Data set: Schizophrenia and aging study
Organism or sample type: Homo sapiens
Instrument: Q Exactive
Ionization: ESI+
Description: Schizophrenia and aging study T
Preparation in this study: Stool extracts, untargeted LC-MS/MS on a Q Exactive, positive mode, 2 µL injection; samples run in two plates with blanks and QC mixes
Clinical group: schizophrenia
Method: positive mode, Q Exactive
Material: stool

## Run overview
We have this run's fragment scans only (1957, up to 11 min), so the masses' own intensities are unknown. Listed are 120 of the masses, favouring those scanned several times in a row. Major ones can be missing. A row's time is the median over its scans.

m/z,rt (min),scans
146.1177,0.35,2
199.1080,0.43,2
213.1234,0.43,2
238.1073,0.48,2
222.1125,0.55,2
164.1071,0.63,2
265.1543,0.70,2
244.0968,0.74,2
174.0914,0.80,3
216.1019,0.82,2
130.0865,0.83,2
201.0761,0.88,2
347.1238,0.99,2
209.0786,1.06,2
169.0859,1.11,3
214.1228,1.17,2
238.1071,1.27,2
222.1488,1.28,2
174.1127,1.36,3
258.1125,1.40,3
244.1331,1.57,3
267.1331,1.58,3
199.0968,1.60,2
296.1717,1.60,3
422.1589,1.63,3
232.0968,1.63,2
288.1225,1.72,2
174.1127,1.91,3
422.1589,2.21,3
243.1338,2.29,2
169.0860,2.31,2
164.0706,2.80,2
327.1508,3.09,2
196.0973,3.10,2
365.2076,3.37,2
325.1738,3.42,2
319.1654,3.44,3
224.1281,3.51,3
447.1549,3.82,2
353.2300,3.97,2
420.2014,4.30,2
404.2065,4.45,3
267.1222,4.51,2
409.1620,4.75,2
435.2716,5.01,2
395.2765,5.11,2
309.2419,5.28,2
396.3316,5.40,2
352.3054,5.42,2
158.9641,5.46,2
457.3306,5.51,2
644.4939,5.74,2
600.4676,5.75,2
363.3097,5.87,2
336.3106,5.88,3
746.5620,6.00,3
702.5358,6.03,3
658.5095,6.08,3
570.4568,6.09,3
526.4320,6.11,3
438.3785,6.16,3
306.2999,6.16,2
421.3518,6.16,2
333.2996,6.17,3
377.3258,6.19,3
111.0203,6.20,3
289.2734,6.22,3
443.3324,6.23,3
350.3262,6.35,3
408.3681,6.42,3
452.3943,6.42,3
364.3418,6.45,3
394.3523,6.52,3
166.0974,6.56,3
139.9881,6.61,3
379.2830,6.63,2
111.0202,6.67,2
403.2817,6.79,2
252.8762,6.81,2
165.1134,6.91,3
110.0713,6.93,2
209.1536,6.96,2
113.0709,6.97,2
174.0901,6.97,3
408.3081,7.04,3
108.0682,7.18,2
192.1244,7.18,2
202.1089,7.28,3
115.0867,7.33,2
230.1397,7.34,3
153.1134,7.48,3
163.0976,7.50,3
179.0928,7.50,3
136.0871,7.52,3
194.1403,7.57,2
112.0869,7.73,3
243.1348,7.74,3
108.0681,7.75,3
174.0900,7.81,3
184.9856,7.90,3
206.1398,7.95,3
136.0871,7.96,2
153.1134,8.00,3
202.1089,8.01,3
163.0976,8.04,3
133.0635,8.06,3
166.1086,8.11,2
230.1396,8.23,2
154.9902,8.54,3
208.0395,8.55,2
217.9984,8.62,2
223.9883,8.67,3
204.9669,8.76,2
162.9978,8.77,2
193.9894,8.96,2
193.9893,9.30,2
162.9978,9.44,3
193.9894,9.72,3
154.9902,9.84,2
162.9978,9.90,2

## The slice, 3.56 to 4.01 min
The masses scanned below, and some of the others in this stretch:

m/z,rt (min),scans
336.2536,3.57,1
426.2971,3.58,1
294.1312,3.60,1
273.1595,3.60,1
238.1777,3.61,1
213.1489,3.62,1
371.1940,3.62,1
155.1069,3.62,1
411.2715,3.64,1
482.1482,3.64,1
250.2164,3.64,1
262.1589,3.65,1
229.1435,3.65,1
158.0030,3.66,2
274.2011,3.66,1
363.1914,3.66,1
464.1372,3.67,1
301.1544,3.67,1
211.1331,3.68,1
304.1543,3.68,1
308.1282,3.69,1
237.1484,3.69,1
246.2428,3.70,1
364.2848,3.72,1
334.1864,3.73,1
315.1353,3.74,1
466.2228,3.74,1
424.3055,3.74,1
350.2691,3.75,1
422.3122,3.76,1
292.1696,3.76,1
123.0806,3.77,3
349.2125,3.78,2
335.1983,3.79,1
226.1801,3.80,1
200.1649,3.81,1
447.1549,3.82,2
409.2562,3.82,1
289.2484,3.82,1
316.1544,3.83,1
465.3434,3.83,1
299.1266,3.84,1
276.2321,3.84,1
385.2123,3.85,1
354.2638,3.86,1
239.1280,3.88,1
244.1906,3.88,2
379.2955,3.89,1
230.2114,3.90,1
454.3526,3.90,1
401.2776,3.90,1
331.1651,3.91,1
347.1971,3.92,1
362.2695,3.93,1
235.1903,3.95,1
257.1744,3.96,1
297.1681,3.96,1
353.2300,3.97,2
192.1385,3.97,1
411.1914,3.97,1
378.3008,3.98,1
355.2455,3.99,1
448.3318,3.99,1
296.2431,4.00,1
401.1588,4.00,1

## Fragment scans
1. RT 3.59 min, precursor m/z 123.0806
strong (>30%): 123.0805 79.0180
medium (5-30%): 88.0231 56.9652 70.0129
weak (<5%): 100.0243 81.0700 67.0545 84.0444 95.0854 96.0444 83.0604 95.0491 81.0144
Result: Likely formula C8H10O ([M+H]+, ion C8H11O+).
Peaks:
  123.0805 = C8H11O+ precursor
  95.0854 = C7H11+ (loss of CO)
  81.0700 = C6H9+ (loss of C2H2O)
  79.0180 = C5H3O+ (loss of C3H8)
  67.0545 = C5H7+ (loss of C3H4O)

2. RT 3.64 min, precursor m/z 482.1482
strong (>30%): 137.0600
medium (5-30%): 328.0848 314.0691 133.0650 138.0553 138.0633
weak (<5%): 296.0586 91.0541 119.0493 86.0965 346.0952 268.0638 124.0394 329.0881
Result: By mass alone: 138.0553 C7H8NO2+, 137.0600 C8H9O2+. Tentative formulas, best first: C22H28NO9S+ 0.33.

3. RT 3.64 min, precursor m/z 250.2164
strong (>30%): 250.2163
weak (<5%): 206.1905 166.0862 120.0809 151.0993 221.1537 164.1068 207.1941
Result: The ion is C16H28NO+.
Peaks:
  250.2163 = C16H28NO+ precursor
  206.1905 = C14H24N+ (loss of C2H4O)
  164.1068 = C10H14NO+ (loss of C6H14)
  151.0993 = C9H13NO+•
  120.0809 = C8H10N+

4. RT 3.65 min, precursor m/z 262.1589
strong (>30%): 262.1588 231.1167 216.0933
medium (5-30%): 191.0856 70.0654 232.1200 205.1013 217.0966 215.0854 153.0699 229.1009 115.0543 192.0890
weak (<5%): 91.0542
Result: [M+H]+ of C19H19N; a weak lead is Norcyclobenzaprine, CNCCC=C1c2ccccc2C=Cc2ccccc21 or something close to it.
Candidates for C19H19N [M+H]+, with the chance of each:
  Norcyclobenzaprine, CNCCC=C1c2ccccc2C=Cc2ccccc21 (48%)
  CNCCC=C1C=c2ccccc2=Cc2ccccc21 (10%)
  CNCC=CC12CC(c3ccccc31)c1ccccc12 (6%)
  other (36%)
Peaks:
  262.1588 = C19H20N+ precursor
  231.1167 = C18H15+ (loss of CH5N)
  216.0933 = C17H12+•
  205.1013 = C16H13+ (loss of C3H7N)
  191.0856 = C15H11+ (loss of C4H9N)
  153.0699 = C12H9+
  115.0543 = C9H7+
  91.0542 = C7H7+
  70.0654 = C4H8N+

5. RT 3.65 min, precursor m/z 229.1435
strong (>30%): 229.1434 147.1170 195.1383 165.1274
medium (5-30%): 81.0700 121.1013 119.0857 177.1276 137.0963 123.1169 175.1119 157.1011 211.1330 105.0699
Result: Tentative: FA 12:2;O2 (C12H20O4, [M+H]+). Only the carbons, unsaturation and extra oxygens of the chain are known.
Peaks:
  229.1434 = C12H21O4+ precursor
  175.1119 = C12H15O+ (loss of 3 H2O)
  165.1274 = C11H17O+ (loss of CH2O2 + H2O)
  157.1011 = C12H13+
  147.1170 = C11H15+
  123.1169 = C9H15+
  121.1013 = C9H13+
  119.0857 = C9H11+
  105.0699 = C8H9+
  81.0700 = C6H9+

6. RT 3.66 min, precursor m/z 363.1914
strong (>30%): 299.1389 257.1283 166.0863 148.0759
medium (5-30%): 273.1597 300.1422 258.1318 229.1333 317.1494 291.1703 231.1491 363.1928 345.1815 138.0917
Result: Likely formula C19H26N2O5 ([M+H]+, ion C19H27N2O5+).
Peaks:
  363.1928 = C19H27N2O5+ precursor
  345.1815 = C19H25N2O4+ (loss of H2O)
  317.1494 = C17H21N2O4+ (loss of C2H6O)
  299.1389 = C17H19N2O3+
  291.1703 = C16H23N2O3+ (loss of C3H4O2)
  273.1597 = C16H21N2O2+ (loss of C3H6O3)
  257.1283 = C15H17N2O2+
  231.1491 = C14H19N2O+
  229.1333 = C14H17N2O+
  166.0863 = C9H12NO2+
  148.0759 = C9H10NO+
  138.0917 = C8H12NO+

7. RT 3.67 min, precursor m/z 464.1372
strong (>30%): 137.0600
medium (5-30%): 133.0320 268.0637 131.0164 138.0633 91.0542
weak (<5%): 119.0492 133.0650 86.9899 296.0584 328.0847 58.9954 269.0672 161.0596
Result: By mass alone: 137.0600 C8H9O2+, 91.0542 C7H7+. Tentative formulas, best first: C22H26NO8S+ 0.43.

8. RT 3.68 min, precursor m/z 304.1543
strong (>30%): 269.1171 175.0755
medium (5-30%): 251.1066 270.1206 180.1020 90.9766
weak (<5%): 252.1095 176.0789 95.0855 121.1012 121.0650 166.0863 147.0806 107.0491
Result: The ion is C17H22NO4+.
Peaks:
  269.1171 = C17H17O3+ (loss of H2O + NH3)
  251.1066 = C17H15O2+ (loss of 2 H2O + NH3)
  180.1020 = C10H14NO2+
  175.0755 = C11H11O2+

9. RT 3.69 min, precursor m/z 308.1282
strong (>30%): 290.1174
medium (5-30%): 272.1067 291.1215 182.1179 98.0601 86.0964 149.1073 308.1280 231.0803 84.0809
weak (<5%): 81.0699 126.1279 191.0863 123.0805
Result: Best formula C19H17NO3 as [M+H]+; not identified further.
Peaks:
  308.1280 = C19H18NO3+ precursor
  290.1174 = C19H16NO2+ (loss of H2O)
  272.1067 = C19H14NO+ (loss of 2 H2O)
  231.0803 = C17H11O+ (loss of C2H7NO2)
  98.0601 = C5H8NO+
  84.0809 = C5H10N+
  81.0699 = C6H9+

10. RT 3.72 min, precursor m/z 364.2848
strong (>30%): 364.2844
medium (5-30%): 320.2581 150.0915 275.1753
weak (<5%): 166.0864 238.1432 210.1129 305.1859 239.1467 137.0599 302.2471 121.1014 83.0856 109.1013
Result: Best ion formula, uncertain: C22H38NO3+.
Peaks:
  364.2844 = C22H38NO3+ precursor
  320.2581 = C20H34NO2+ (loss of C2H4O)
  302.2471 = C20H32NO+ (loss of C2H6O2)
  238.1432 = C13H20NO3+
  210.1129 = C11H16NO3+
  166.0864 = C9H12NO2+
  150.0915 = C9H12NO+
  137.0599 = C8H9O2+
  121.1014 = C9H13+
  109.1013 = C8H13+
  83.0856 = C6H11+

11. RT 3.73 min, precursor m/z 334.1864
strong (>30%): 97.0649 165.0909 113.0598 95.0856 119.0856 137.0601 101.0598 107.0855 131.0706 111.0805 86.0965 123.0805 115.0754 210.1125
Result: The ion is C15H28NO7+.
Peaks:
  165.0909 = C10H13O2+
  137.0601 = C8H9O2+
  131.0706 = C6H11O3+
  123.0805 = C8H11O+
  119.0856 = C9H11+
  115.0754 = C6H11O2+
  113.0598 = C6H9O2+
  111.0805 = C7H11O+
  107.0855 = C8H11+
  101.0598 = C5H9O2+
  97.0649 = C6H9O+
  95.0856 = C7H11+

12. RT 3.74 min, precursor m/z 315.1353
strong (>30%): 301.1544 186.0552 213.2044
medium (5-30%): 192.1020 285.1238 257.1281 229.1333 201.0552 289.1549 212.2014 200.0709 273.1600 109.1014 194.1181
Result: By mass alone: 109.1014 C8H13+.

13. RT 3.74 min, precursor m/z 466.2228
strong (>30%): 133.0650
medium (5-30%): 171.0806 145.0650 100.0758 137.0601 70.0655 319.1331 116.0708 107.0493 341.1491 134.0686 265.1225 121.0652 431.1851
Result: Best ion formula, uncertain: C27H32NO6+.
Peaks:
  431.1851 = C27H27O5+ (loss of H2O + NH3)
  319.1331 = C21H19O3+
  265.1225 = C18H17O2+
  171.0806 = C12H11O+
  145.0650 = C10H9O+
  137.0601 = C8H9O2+
  133.0650 = C9H9O+
  121.0652 = C8H9O+
  116.0708 = C5H10NO2+
  107.0493 = C7H7O+
  100.0758 = C5H10NO+
  70.0655 = C4H8N+

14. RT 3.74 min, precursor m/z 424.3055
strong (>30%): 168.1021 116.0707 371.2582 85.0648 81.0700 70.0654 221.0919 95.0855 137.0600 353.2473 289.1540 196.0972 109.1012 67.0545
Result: The ion is C24H42NO5+.
Peaks:
  371.2582 = C24H35O3+ (loss of 2 H2O + NH3)
  353.2473 = C24H33O2+
  196.0972 = C10H14NO3+
  168.1021 = C9H14NO2+
  137.0600 = C8H9O2+
  109.1012 = C8H13+
  95.0855 = C7H11+
  85.0648 = C5H9O+
  81.0700 = C6H9+
  67.0545 = C5H7+

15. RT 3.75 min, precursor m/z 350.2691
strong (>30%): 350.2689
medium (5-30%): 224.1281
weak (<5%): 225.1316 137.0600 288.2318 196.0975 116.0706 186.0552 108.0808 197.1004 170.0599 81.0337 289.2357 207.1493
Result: Best ion formula, uncertain: C21H36NO3+.
Peaks:
  350.2689 = C21H36NO3+ precursor
  288.2318 = C19H30NO+ (loss of C2H6O2)
  224.1281 = C12H18NO3+
  196.0975 = C10H14NO3+
  137.0600 = C8H9O2+
  116.0706 = C5H10NO2+
  108.0808 = C7H10N+
  81.0337 = C5H5O+

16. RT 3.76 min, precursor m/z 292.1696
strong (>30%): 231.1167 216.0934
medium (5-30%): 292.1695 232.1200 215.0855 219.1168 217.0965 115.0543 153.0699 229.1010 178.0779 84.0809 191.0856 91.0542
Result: The ion is C20H22NO+.
Peaks:
  292.1695 = C20H22NO+ precursor
  231.1167 = C18H15+ (loss of C2H7NO)
  229.1010 = C18H13+
  219.1168 = C17H15+ (loss of C3H7NO)
  216.0934 = C17H12+•
  215.0855 = C17H11+
  191.0856 = C15H11+
  153.0699 = C12H9+
  115.0543 = C9H7+
  91.0542 = C7H7+
  84.0809 = C5H10N+

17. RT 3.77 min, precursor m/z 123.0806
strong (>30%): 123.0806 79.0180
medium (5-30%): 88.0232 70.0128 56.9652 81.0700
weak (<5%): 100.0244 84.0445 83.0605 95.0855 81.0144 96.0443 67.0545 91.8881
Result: Likely formula C8H10O ([M+H]+, ion C8H11O+).
Peaks:
  123.0806 = C8H11O+ precursor
  95.0855 = C7H11+ (loss of CO)
  81.0700 = C6H9+ (loss of C2H2O)
  79.0180 = C5H3O+ (loss of C3H8)

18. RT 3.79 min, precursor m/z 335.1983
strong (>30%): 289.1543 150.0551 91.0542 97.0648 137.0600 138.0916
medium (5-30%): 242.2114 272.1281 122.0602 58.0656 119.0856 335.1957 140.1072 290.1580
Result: By mass alone: 140.1072 C8H14NO+, 138.0916 C8H12NO+, 137.0600 C8H9O2+, 122.0602 C7H8NO+, 119.0856 C9H11+, 97.0648 C6H9O+, 91.0542 C7H7+, 58.0656 C3H8N+.

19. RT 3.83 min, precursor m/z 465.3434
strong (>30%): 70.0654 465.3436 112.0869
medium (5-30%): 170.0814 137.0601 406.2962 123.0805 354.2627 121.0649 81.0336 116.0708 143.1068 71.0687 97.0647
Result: Tentative formulas, best first: C25H45N4O4+ 0.54. If right, neutral C25H44N4O4, [M+H]+. Under C25H45N4O4+: fragments: 406.2962 C24H40NO4+, 170.0814 C8H12NO3+, 143.1068 C8H15O2+, 137.0601 C8H9O2+, 123.0805 C8H11O+, 121.0649 C8H9O+, 116.0708 C5H10NO2+, 112.0869 C5H10N3+, 97.0647 C6H9O+, 81.0336 C5H5O+, 70.0654 C4H8N+.

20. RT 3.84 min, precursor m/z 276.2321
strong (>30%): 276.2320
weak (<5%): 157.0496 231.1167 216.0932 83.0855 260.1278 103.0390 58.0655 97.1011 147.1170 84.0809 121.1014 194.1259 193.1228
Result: Best ion formula, uncertain: C18H30NO+. This spectrum alone may not be enough to confirm it.

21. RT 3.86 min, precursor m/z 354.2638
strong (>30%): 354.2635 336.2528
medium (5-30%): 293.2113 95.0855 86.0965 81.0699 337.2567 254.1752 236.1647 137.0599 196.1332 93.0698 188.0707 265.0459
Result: The ion is C20H36NO4+.
Peaks:
  354.2635 = C20H36NO4+ precursor
  336.2528 = C20H34NO3+ (loss of H2O)
  293.2113 = C18H29O3+ (loss of C2H7NO)
  254.1752 = C14H24NO3+
  236.1647 = C14H22NO2+
  196.1332 = C11H18NO2+
  137.0599 = C8H9O2+
  95.0855 = C7H11+
  93.0698 = C7H9+
  86.0965 = C5H12N+
  81.0699 = C6H9+

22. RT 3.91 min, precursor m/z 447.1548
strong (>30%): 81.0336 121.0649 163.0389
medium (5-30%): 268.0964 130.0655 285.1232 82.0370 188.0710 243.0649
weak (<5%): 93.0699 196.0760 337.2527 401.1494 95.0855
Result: Likely formula C25H22N2O6 ([M+H]+, ion C25H23N2O6+).
Candidates for C25H22N2O6 [M+H]+, with the chance of each:
  O=C(O)C(Cc1c[nH]c2ccccc12)N(Cc1ccco1)C(=O)C=Cc1ccc(O)c(O)c1 (in silico) (22%)
  other (78%)
Peaks:
  285.1232 = C16H17N2O3+
  268.0964 = C16H14NO3+
  243.0649 = C14H11O4+
  196.0760 = C13H10NO+
  188.0710 = C11H10NO2+
  163.0389 = C9H7O3+
  130.0655 = C9H8N+
  121.0649 = C8H9O+
  93.0699 = C7H9+
  81.0336 = C5H5O+

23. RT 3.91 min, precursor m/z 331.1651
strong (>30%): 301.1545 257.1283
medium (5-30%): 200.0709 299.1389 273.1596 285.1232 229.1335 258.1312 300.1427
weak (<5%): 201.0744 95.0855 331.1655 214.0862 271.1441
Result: Best ion formula, uncertain: C18H23N2O4+.
Peaks:
  331.1655 = C18H23N2O4+ precursor
  301.1545 = C17H21N2O3+ (loss of CH2O)
  299.1389 = C17H19N2O3+ (loss of CH4O)
  285.1232 = C16H17N2O3+ (loss of C2H6O)
  273.1596 = C16H21N2O2+ (loss of C2H2O2)
  257.1283 = C15H17N2O2+ (loss of C3H6O2)
  229.1335 = C14H17N2O+
  200.0709 = C12H10NO2+

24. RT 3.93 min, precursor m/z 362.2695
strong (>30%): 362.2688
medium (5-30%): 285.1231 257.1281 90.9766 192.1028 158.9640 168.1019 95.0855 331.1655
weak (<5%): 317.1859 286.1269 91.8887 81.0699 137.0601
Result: By mass alone: 137.0601 C8H9O2+, 95.0855 C7H11+, 81.0699 C6H9+.

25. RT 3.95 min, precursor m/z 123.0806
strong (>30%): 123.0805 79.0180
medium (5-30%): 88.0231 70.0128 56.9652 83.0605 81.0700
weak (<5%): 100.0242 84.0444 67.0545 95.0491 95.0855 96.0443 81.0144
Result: Likely formula C8H10O ([M+H]+, ion C8H11O+).
Peaks:
  123.0805 = C8H11O+ precursor
  81.0700 = C6H9+ (loss of C2H2O)
  79.0180 = C5H3O+ (loss of C3H8)

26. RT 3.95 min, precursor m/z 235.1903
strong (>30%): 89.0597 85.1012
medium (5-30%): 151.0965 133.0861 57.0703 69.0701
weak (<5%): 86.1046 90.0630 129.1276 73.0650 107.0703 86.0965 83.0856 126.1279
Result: The ion is C12H27O4+.
Peaks:
  151.0965 = C6H15O4+ (loss of C6H12)
  133.0861 = C6H13O3+
  89.0597 = C4H9O2+
  85.1012 = C6H13+
  69.0701 = C5H9+
  57.0703 = C4H9+

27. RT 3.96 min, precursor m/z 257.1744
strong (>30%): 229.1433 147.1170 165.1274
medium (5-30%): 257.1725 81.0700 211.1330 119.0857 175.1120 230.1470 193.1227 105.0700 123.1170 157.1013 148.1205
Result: Likely formula C14H24O4 ([M+H]+, ion C14H25O4+).
Peaks:
  257.1725 = C14H25O4+ precursor
  229.1433 = C12H21O4+ (loss of C2H4)
  211.1330 = C12H19O3+ (loss of C2H6O)
  193.1227 = C12H17O2+
  175.1120 = C12H15O+
  165.1274 = C11H17O+ (loss of C3H8O3)
  157.1013 = C12H13+
  147.1170 = C11H15+
  123.1170 = C9H15+
  119.0857 = C9H11+
  105.0700 = C8H9+
  81.0700 = C6H9+

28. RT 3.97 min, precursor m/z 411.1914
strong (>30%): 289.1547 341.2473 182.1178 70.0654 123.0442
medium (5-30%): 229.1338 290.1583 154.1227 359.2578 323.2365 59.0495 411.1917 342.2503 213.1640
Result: Best ion formula, uncertain: C23H27N2O5+.
Peaks:
  411.1917 = C23H27N2O5+ precursor
  289.1547 = C16H21N2O3+
  229.1338 = C14H17N2O+
  213.1640 = C16H21+
  182.1178 = C10H16NO2+
  154.1227 = C9H16NO+
  123.0442 = C7H7O2+
  70.0654 = C4H8N+
  59.0495 = C3H7O+

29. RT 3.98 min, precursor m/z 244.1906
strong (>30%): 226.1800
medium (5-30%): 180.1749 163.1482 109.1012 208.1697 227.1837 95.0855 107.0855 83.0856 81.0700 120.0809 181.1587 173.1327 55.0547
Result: Likely formula C13H25NO3 ([M+H]+, ion C13H26NO3+).
Candidates for C13H25NO3 [M+H]+, with the chance of each:
  13-amino-13-oxotridecanoic acid, NC(=O)CCCCCCCCCCCC(=O)O (in silico) (21%)
  other (79%)
Peaks:
  226.1800 = C13H24NO2+ (loss of H2O)
  208.1697 = C13H22NO+ (loss of 2 H2O)
  181.1587 = C12H21O+ (loss of CH5NO2)
  180.1749 = C12H22N+ (loss of CH2O2 + H2O)
  173.1327 = C13H17+
  163.1482 = C12H19+
  120.0809 = C8H10N+
  109.1012 = C8H13+
  107.0855 = C8H11+
  95.0855 = C7H11+
  83.0856 = C6H11+
  81.0700 = C6H9+
  55.0547 = C4H7+

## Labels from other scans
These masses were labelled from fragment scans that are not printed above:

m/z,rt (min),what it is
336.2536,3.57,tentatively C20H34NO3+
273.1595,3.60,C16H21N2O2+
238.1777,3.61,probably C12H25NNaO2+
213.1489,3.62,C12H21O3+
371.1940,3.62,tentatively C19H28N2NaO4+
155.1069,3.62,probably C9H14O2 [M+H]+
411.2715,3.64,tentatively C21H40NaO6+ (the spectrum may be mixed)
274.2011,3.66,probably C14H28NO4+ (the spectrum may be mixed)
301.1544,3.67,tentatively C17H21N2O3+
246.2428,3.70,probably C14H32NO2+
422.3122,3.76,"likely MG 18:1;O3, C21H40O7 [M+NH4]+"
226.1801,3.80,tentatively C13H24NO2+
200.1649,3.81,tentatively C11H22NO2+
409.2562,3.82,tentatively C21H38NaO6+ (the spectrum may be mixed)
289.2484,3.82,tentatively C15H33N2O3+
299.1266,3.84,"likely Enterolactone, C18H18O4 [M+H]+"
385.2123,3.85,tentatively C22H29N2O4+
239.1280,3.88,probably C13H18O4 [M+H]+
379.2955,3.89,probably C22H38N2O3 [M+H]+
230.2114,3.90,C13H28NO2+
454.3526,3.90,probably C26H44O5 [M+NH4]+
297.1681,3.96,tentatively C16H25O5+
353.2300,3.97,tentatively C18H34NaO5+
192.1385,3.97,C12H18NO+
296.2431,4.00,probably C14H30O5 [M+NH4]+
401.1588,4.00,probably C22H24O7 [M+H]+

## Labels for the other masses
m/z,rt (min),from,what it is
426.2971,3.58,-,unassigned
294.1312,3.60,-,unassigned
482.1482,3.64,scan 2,unassigned
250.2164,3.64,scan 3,C16H28NO+
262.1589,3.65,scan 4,"tentatively Norcyclobenzaprine or an isomer, C19H19N [M+H]+"
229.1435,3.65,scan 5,"tentatively FA 12:2;O2 or an isomer, C12H20O4 [M+H]+"
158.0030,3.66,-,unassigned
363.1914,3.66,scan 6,probably C19H26N2O5 [M+H]+
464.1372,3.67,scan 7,unassigned
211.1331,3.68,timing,probably [M+H-H2O]+ of the molecule that gives 229.1435 (tentatively FA 12:2;O2 or an isomer)
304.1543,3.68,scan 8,C17H22NO4+
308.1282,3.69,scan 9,probably C19H17NO3 [M+H]+
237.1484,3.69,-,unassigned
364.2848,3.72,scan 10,tentatively C22H38NO3+
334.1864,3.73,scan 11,C15H28NO7+
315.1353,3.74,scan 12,unassigned
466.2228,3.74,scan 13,tentatively C27H32NO6+
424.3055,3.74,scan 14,C24H42NO5+
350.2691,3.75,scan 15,tentatively C21H36NO3+
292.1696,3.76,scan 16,C20H22NO+
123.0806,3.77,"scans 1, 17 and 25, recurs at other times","probably C8H10O [M+H]+ (perhaps background, or a peak's tail)"
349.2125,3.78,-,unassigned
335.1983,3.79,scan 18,unassigned
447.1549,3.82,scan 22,probably C25H22N2O6 [M+H]+
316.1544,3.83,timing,probably [M+NH4]+ of the molecule that gives 299.1266 (likely Enterolactone)
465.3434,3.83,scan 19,unassigned
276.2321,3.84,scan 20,tentatively C18H30NO+
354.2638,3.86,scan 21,C20H36NO4+
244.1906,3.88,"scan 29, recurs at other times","probably C13H25NO3 [M+H]+ (perhaps background, or a peak's tail)"
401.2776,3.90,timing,probably [M+Na]+ of the molecule that gives 379.2955 (C22H38N2O3)
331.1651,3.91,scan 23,tentatively C18H23N2O4+
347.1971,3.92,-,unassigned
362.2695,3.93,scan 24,unassigned
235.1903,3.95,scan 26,C12H27O4+
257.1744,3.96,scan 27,probably C14H24O4 [M+H]+
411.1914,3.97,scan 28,tentatively C23H27N2O5+
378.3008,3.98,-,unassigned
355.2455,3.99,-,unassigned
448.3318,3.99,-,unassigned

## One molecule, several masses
- At 3.65 min, 2 masses probably come from one molecule, tentatively FA 12:2;O2 or an isomer (C12H20O4): 229.1435 [M+H]+ and 211.1331 [M+H-H2O]+.
- At 3.84 min, 2 masses probably come from one molecule, likely Enterolactone (C18H18O4): 299.1266 [M+H]+ and 316.1544 [M+NH4]+.
- At 3.89 min, 2 masses probably come from one molecule, C22H38N2O3: 379.2955 [M+H]+ and 401.2776 [M+Na]+.